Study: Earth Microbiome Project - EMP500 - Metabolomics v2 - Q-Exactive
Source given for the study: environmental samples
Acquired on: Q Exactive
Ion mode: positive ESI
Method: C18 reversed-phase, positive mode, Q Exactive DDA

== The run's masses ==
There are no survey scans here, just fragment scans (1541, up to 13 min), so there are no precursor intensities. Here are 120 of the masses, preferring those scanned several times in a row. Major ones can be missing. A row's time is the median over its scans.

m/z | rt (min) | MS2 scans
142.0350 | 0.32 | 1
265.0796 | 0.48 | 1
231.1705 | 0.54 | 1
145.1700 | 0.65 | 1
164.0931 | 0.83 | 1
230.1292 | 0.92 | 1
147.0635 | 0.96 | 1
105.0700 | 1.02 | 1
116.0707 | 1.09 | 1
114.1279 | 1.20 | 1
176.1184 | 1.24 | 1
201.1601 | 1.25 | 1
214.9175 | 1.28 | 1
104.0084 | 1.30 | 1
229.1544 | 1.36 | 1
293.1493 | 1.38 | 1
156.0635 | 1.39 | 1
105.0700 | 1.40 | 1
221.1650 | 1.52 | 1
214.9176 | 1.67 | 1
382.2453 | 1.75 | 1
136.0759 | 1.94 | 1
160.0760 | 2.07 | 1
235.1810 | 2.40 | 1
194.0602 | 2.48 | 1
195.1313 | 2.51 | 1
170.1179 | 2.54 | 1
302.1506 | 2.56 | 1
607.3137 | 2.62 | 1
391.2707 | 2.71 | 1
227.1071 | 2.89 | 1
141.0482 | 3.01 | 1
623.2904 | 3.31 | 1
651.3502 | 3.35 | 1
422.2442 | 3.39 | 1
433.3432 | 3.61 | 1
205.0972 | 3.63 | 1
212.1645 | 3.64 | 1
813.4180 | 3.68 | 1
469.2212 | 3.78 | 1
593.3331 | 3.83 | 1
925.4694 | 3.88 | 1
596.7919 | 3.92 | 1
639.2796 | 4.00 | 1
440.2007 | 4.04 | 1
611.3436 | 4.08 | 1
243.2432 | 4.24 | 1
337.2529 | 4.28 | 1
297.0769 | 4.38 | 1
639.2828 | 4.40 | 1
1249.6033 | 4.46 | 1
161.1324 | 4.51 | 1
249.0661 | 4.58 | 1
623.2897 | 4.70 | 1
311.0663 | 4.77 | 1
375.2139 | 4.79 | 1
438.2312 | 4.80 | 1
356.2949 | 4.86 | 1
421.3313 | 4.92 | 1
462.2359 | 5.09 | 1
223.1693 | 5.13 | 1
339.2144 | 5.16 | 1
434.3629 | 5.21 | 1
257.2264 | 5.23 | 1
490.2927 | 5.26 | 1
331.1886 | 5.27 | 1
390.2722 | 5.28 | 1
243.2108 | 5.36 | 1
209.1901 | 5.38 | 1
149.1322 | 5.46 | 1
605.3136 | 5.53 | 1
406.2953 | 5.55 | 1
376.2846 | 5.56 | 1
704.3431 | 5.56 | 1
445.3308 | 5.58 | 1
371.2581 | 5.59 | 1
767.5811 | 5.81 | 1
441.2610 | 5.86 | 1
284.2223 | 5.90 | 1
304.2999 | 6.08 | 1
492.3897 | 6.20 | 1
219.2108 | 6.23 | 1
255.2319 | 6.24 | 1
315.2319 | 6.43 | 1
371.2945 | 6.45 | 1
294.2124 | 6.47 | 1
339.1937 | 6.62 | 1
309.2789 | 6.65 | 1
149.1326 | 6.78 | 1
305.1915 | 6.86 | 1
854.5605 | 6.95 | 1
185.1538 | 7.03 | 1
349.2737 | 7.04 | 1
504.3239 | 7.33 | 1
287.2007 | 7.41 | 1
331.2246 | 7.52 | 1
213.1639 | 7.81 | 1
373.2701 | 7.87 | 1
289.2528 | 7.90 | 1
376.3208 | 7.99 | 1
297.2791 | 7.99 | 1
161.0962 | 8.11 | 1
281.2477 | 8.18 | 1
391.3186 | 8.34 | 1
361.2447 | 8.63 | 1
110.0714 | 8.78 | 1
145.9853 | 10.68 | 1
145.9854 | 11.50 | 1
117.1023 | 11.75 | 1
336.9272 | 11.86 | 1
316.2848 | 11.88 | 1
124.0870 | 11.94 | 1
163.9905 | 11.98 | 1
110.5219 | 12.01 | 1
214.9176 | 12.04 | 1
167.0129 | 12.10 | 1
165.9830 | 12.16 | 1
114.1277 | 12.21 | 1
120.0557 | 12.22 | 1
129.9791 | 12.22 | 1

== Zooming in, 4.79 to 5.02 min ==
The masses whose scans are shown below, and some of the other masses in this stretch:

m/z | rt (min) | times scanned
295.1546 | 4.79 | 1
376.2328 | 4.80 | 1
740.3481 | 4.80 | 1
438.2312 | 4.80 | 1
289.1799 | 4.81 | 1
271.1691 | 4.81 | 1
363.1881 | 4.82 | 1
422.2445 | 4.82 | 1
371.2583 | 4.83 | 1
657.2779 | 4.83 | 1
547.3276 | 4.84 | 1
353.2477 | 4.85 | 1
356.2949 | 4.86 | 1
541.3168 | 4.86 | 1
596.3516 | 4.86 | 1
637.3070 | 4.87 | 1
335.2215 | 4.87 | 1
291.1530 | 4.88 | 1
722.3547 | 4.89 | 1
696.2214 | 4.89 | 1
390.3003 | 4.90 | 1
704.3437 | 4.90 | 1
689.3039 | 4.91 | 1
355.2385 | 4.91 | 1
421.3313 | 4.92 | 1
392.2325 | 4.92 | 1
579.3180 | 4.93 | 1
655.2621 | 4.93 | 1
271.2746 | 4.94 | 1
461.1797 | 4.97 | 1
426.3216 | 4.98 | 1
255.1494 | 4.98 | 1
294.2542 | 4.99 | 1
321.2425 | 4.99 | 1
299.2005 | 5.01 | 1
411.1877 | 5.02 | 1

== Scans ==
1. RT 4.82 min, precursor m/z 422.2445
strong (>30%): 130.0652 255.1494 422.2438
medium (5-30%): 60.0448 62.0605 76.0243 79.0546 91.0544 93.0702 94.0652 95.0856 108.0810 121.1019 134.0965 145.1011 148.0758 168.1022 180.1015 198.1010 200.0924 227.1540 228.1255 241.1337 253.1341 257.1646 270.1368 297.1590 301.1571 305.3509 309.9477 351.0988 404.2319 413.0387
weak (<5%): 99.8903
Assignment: Ranked ion formulas (unconfirmed): C25H32N3O3+ 0.83. If right, neutral C25H31N3O3, [M+H]+. Assuming C25H32N3O3+: assigned product ions: 297.1590 C18H21N2O2+, 257.1646 C16H21N2O+, 255.1494 C16H19N2O+, 253.1341 C16H17N2O+, 241.1337 C15H17N2O+, 227.1540 C15H19N2+, 180.1015 C10H14NO2+, 168.1022 C9H14NO2+, 148.0758 C9H10NO+, 145.1011 C11H13+, 134.0965 C9H12N+, 130.0652 C9H8N+, 121.1019 C9H13+, 108.0810 C7H10N+, 95.0856 C7H11+, 94.0652 C6H8N+, 93.0702 C7H9+, 91.0544 C7H7+, 79.0546 C6H7+, 62.0605 C2H8NO+, 60.0448 C2H6NO+.

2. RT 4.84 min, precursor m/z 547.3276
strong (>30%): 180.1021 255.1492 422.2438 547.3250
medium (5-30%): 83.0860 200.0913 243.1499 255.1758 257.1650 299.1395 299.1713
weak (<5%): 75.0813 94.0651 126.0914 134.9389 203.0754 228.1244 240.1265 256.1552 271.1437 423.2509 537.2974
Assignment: Ion C32H43N4O4+, likely [M+H]+ of C32H42N4O4; structure open. A better scan would help confirm this.
Peaks: 83.0860: C6H11+; 126.0914: C7H12NO+; 180.1021: C10H14NO2+; 200.0913: C9H14NO4+; 243.1499: C15H19N2O+; 255.1492: C16H19N2O+; 257.1650: C16H21N2O+; 299.1395: C17H19N2O3+; 299.1713: C13H23N4O4+; 422.2438: C25H32N3O3+; 547.3250: C32H43N4O4+ (precursor)

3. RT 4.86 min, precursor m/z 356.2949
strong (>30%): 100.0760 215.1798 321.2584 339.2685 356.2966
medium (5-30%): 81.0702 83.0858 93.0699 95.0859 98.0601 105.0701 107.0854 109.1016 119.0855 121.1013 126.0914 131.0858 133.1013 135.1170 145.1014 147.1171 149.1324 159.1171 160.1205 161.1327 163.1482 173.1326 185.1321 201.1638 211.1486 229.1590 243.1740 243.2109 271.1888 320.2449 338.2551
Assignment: Ion C24H38NO+, likely [M+H-2H2O]+ of C24H41NO3; structure open. Class: Steroids and steroid derivatives.
Ranked candidates: CC(CCC(N)=O)C1CCC2C3CC(O)C4CC(O)CCC4(C)C3CCC12C as [M+H-2H2O]+ (in silico) 0.08; CC(CCC(N)=O)C1CCC2C3C(O)CC4CC(O)CCC4(C)C3CCC12C as [M+H-2H2O]+ 0.04; CC(CCC(N)=O)C1CCC2C3CC=C4CC(O)CCC4(C)C3CCC12C as [M+H-H2O]+ 0.03; not listed 0.85
Peaks: 81.0702: C6H9+; 83.0858: C6H11+; 93.0699: C7H9+; 95.0859: C7H11+; 98.0601: C5H8NO+; 100.0760: C5H10NO+; 105.0701: C8H9+; 107.0854: C8H11+; 109.1016: C8H13+; 119.0855: C9H11+; 121.1013: C9H13+; 126.0914: C7H12NO+; 131.0858: C10H11+; 133.1013: C10H13+; 135.1170: C10H15+; 145.1014: C11H13+; 147.1171: C11H15+; 149.1324: C11H17+; 159.1171: C12H15+; 161.1327: C12H17+; 163.1482: C12H19+; 173.1326: C13H17+; 185.1321: C14H17+; 201.1638: C15H21+; 211.1486: C16H19+; 215.1798: C16H23+; 229.1590: C16H21O+; 243.1740: C17H23O+; 243.2109: C18H27+; 321.2584: C24H33+ (loss of H2O + NH3); 339.2685: C24H35O+ (loss of NH3); 356.2966: C24H38NO+ (precursor)

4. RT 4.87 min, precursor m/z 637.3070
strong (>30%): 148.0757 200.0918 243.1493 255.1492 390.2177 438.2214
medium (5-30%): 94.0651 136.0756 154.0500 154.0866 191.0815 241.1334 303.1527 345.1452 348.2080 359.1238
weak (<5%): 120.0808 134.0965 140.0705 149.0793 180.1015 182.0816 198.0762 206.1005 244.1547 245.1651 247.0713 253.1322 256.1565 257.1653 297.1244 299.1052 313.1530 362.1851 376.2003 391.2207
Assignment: Low-mass fragments fit 154.0866 C8H12NO2+, 154.0500 C7H8NO3+, 136.0756 C8H10NO+, 94.0651 C6H8N+.

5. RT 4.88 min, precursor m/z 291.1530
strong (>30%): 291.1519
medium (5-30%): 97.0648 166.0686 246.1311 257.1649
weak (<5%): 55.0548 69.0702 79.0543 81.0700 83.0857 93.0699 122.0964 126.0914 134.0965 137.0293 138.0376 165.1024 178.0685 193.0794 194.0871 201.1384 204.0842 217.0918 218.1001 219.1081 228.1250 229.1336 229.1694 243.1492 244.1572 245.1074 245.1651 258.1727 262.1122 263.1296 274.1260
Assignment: Ion C16H23N2OS+, likely [M+H]+ of C16H22N2OS; structure open.
Peaks: 55.0548: C4H7+; 69.0702: C5H9+; 83.0857: C6H11+; 97.0648: C6H9O+; 122.0964: C8H12N+; 126.0914: C7H12NO+; 134.0965: C9H12N+; 165.1024: C9H13N2O+; 166.0686: C9H12NS+; 178.0685: C10H12NS+; 193.0794: C10H13N2S+ (loss of C6H10O); 201.1384: C13H17N2+ (loss of C3H6OS); 204.0842: C12H14NS+ (loss of C4H9NO); 218.1001: C13H16NS+ (loss of C3H7NO); 229.1336: C14H17N2O+ (loss of C2H6S); 229.1694: C15H21N2+ (loss of CH2OS); 245.1651: C15H21N2O+ (loss of CH2S); 246.1311: C15H20NS+ (loss of CH3NO); 257.1649: C16H21N2O+ (loss of H2S); 258.1727: C16H22N2O+•; 274.1260: C16H20NOS+ (loss of NH3); 291.1519: C16H23N2OS+ (precursor)

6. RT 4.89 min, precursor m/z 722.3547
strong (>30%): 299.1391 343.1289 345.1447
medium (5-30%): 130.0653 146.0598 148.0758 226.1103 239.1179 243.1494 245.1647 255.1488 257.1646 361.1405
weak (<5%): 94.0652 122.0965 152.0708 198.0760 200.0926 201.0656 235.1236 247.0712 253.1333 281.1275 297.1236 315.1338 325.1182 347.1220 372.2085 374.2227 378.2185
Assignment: Low-mass fragments fit 146.0598 C9H8NO+, 130.0653 C9H8N+.

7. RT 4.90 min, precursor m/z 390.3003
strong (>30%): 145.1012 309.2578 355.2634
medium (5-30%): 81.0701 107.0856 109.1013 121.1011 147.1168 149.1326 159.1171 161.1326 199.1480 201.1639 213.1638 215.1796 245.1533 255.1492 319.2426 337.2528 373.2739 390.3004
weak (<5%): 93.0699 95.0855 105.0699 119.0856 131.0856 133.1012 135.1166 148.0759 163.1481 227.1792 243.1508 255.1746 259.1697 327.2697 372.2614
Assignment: The ion is C24H40NO3+. Class: Steroids and steroid derivatives.
Peaks: 81.0701: C6H9+; 95.0855: C7H11+; 107.0856: C8H11+; 109.1013: C8H13+; 119.0856: C9H11+; 121.1011: C9H13+; 145.1012: C11H13+; 147.1168: C11H15+; 149.1326: C11H17+; 159.1171: C12H15+; 161.1326: C12H17+; 199.1480: C15H19+; 201.1639: C15H21+; 213.1638: C16H21+; 215.1796: C16H23+; 227.1792: C17H23+; 245.1533: C16H21O2+; 309.2578: C23H33+; 319.2426: C24H31+; 337.2528: C24H33O+ (loss of 2 H2O + NH3); 355.2634: C24H35O2+ (loss of H2O + NH3); 373.2739: C24H37O3+ (loss of NH3); 390.3004: C24H40NO3+ (precursor)

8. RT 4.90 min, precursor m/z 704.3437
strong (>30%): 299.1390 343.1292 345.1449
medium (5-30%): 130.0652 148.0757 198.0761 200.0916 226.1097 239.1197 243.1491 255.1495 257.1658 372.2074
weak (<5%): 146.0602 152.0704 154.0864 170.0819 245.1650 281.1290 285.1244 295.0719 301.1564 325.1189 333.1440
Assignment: Low-mass fragments fit 130.0652 C9H8N+.

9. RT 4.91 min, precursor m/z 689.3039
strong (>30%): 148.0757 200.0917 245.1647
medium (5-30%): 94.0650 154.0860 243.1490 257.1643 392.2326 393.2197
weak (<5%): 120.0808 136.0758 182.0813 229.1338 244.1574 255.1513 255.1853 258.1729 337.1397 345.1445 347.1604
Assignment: Low-mass fragments fit 154.0860 C8H12NO2+, 94.0650 C6H8N+.

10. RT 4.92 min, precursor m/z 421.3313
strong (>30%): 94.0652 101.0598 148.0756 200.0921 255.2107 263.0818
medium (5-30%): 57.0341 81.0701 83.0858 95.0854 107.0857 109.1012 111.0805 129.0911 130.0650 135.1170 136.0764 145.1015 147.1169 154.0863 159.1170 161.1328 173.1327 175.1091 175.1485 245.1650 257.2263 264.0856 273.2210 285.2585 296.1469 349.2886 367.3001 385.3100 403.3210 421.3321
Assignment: Best ion formula, uncertain: C26H45O4+. Another ion of the same compound would help confirm this.
Peaks: 57.0341: C3H5O+; 81.0701: C6H9+; 83.0858: C6H11+; 95.0854: C7H11+; 101.0598: C5H9O2+; 107.0857: C8H11+; 109.1012: C8H13+; 111.0805: C7H11O+; 129.0911: C7H13O2+; 135.1170: C10H15+; 145.1015: C11H13+; 147.1169: C11H15+; 159.1170: C12H15+; 161.1328: C12H17+; 173.1327: C13H17+; 175.1485: C13H19+; 257.2263: C19H29+; 273.2210: C19H29O+; 285.2585: C21H33+; 349.2886: C26H37+; 367.3001: C26H39O+ (loss of 3 H2O); 385.3100: C26H41O2+ (loss of 2 H2O); 403.3210: C26H43O3+ (loss of H2O); 421.3321: C26H45O4+ (precursor)

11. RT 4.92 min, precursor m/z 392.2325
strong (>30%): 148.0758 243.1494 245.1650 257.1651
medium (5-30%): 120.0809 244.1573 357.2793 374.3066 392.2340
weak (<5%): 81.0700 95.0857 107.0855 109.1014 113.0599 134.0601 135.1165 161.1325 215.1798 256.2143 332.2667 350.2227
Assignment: Best ion formula, uncertain: C24H30N3O2+.
Peaks: 120.0809: C8H10N+; 148.0758: C9H10NO+; 243.1494: C15H19N2O+; 244.1573: C15H20N2O+•; 245.1650: C15H21N2O+; 257.1651: C16H21N2O+; 392.2340: C24H30N3O2+ (precursor)

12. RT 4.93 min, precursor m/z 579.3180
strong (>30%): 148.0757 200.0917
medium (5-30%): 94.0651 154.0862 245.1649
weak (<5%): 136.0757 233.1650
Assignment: Low-mass fragments fit 154.0862 C8H12NO2+, 94.0651 C6H8N+. Ranked ion formulas (unconfirmed): C32H43N4O6+ 0.33.

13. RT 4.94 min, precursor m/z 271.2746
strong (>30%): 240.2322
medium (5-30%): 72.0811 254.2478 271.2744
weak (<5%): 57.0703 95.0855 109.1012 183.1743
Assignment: [M+H]+ of C16H34N2O; a weak lead is N-[3-(methylamino)propyl]dodecanamide, CCCCCCCCCCCC(=O)NCCCNC or something close to it.
Peaks: 72.0811: C4H10N+; 240.2322: C15H30NO+ (loss of CH5N); 254.2478: C16H32NO+ (loss of NH3); 271.2744: C16H35N2O+ (precursor)

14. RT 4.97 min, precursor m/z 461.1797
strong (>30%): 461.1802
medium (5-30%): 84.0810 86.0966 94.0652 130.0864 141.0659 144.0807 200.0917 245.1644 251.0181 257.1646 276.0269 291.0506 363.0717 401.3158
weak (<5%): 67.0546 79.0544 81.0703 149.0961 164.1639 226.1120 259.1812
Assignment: Low-mass fragments fit 149.0961 C10H13O+, 144.0807 C10H10N+, 141.0659 C6H9N2O2+, 130.0864 C6H12NO2+, 94.0652 C6H8N+, 86.0966 C5H12N+, 84.0810 C5H10N+, 81.0703 C6H9+, 79.0544 C6H7+, 67.0546 C5H7+.

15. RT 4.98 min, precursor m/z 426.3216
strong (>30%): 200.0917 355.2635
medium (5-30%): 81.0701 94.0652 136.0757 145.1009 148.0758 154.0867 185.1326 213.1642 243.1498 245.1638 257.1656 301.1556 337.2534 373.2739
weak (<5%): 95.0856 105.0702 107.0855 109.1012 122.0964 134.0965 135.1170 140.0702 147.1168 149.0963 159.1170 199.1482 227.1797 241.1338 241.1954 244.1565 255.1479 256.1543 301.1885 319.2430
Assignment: The ion is C24H44NO5+. Class: Steroids and steroid derivatives.
Peaks: 81.0701: C6H9+; 105.0702: C8H9+; 107.0855: C8H11+; 135.1170: C10H15+; 145.1009: C11H13+; 149.0963: C10H13O+; 154.0867: C8H12NO2+; 159.1170: C12H15+; 185.1326: C14H17+; 199.1482: C15H19+; 200.0917: C9H14NO4+; 213.1642: C16H21+; 227.1797: C17H23+; 337.2534: C24H33O+; 355.2635: C24H35O2+; 373.2739: C24H37O3+ (loss of 2 H2O + NH3)

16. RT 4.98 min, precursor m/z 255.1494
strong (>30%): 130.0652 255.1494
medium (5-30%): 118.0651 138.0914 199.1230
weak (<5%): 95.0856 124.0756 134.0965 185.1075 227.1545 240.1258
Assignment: The ion is C16H19N2O+. Class: Indoles and derivatives.
Peaks: 95.0856: C7H11+; 118.0651: C8H8N+; 130.0652: C9H8N+; 134.0965: C9H12N+; 138.0914: C8H12NO+; 199.1230: C13H15N2+ (loss of C3H4O); 227.1545: C15H19N2+ (loss of CO); 255.1494: C16H19N2O+ (precursor)

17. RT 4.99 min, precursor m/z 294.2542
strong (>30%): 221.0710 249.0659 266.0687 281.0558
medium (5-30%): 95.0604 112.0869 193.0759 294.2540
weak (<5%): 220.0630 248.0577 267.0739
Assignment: The ion is C17H32N3O+. A better scan would help confirm this. Much of the strong signal is not assigned to this ion.

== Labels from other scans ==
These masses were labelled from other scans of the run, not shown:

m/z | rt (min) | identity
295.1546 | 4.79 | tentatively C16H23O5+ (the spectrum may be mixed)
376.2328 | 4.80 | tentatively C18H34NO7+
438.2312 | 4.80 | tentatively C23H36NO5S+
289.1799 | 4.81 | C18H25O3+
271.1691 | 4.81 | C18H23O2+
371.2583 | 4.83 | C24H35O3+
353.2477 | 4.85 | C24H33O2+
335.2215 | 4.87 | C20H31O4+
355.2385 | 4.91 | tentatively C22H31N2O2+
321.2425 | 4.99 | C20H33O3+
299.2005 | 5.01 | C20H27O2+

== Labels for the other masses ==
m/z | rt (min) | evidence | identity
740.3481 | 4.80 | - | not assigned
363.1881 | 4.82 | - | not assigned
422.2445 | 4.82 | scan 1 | not assigned
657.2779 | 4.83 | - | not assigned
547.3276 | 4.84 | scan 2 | probably C32H42N4O4 [M+H]+
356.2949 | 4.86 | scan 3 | probably C24H41NO3 [M+H-2H2O]+
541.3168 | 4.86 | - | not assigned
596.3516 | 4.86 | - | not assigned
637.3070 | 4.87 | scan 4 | not assigned
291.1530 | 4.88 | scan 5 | probably C16H22N2OS [M+H]+
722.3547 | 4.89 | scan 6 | not assigned
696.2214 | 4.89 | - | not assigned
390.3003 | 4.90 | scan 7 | C24H40NO3+
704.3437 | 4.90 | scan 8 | not assigned
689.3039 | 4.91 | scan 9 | not assigned
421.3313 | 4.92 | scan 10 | tentatively C26H45O4+
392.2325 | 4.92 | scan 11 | tentatively C24H30N3O2+
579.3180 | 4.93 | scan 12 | not assigned
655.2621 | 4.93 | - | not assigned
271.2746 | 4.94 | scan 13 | tentatively N-[3-(methylamino)propyl]dodecanamide or an isomer, C16H34N2O [M+H]+, usually a lab contaminant
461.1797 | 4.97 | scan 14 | not assigned
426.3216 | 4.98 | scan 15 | C24H44NO5+
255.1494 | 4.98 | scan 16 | C16H19N2O+
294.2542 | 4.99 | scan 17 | probably C17H32N3O+ (the spectrum may be mixed)
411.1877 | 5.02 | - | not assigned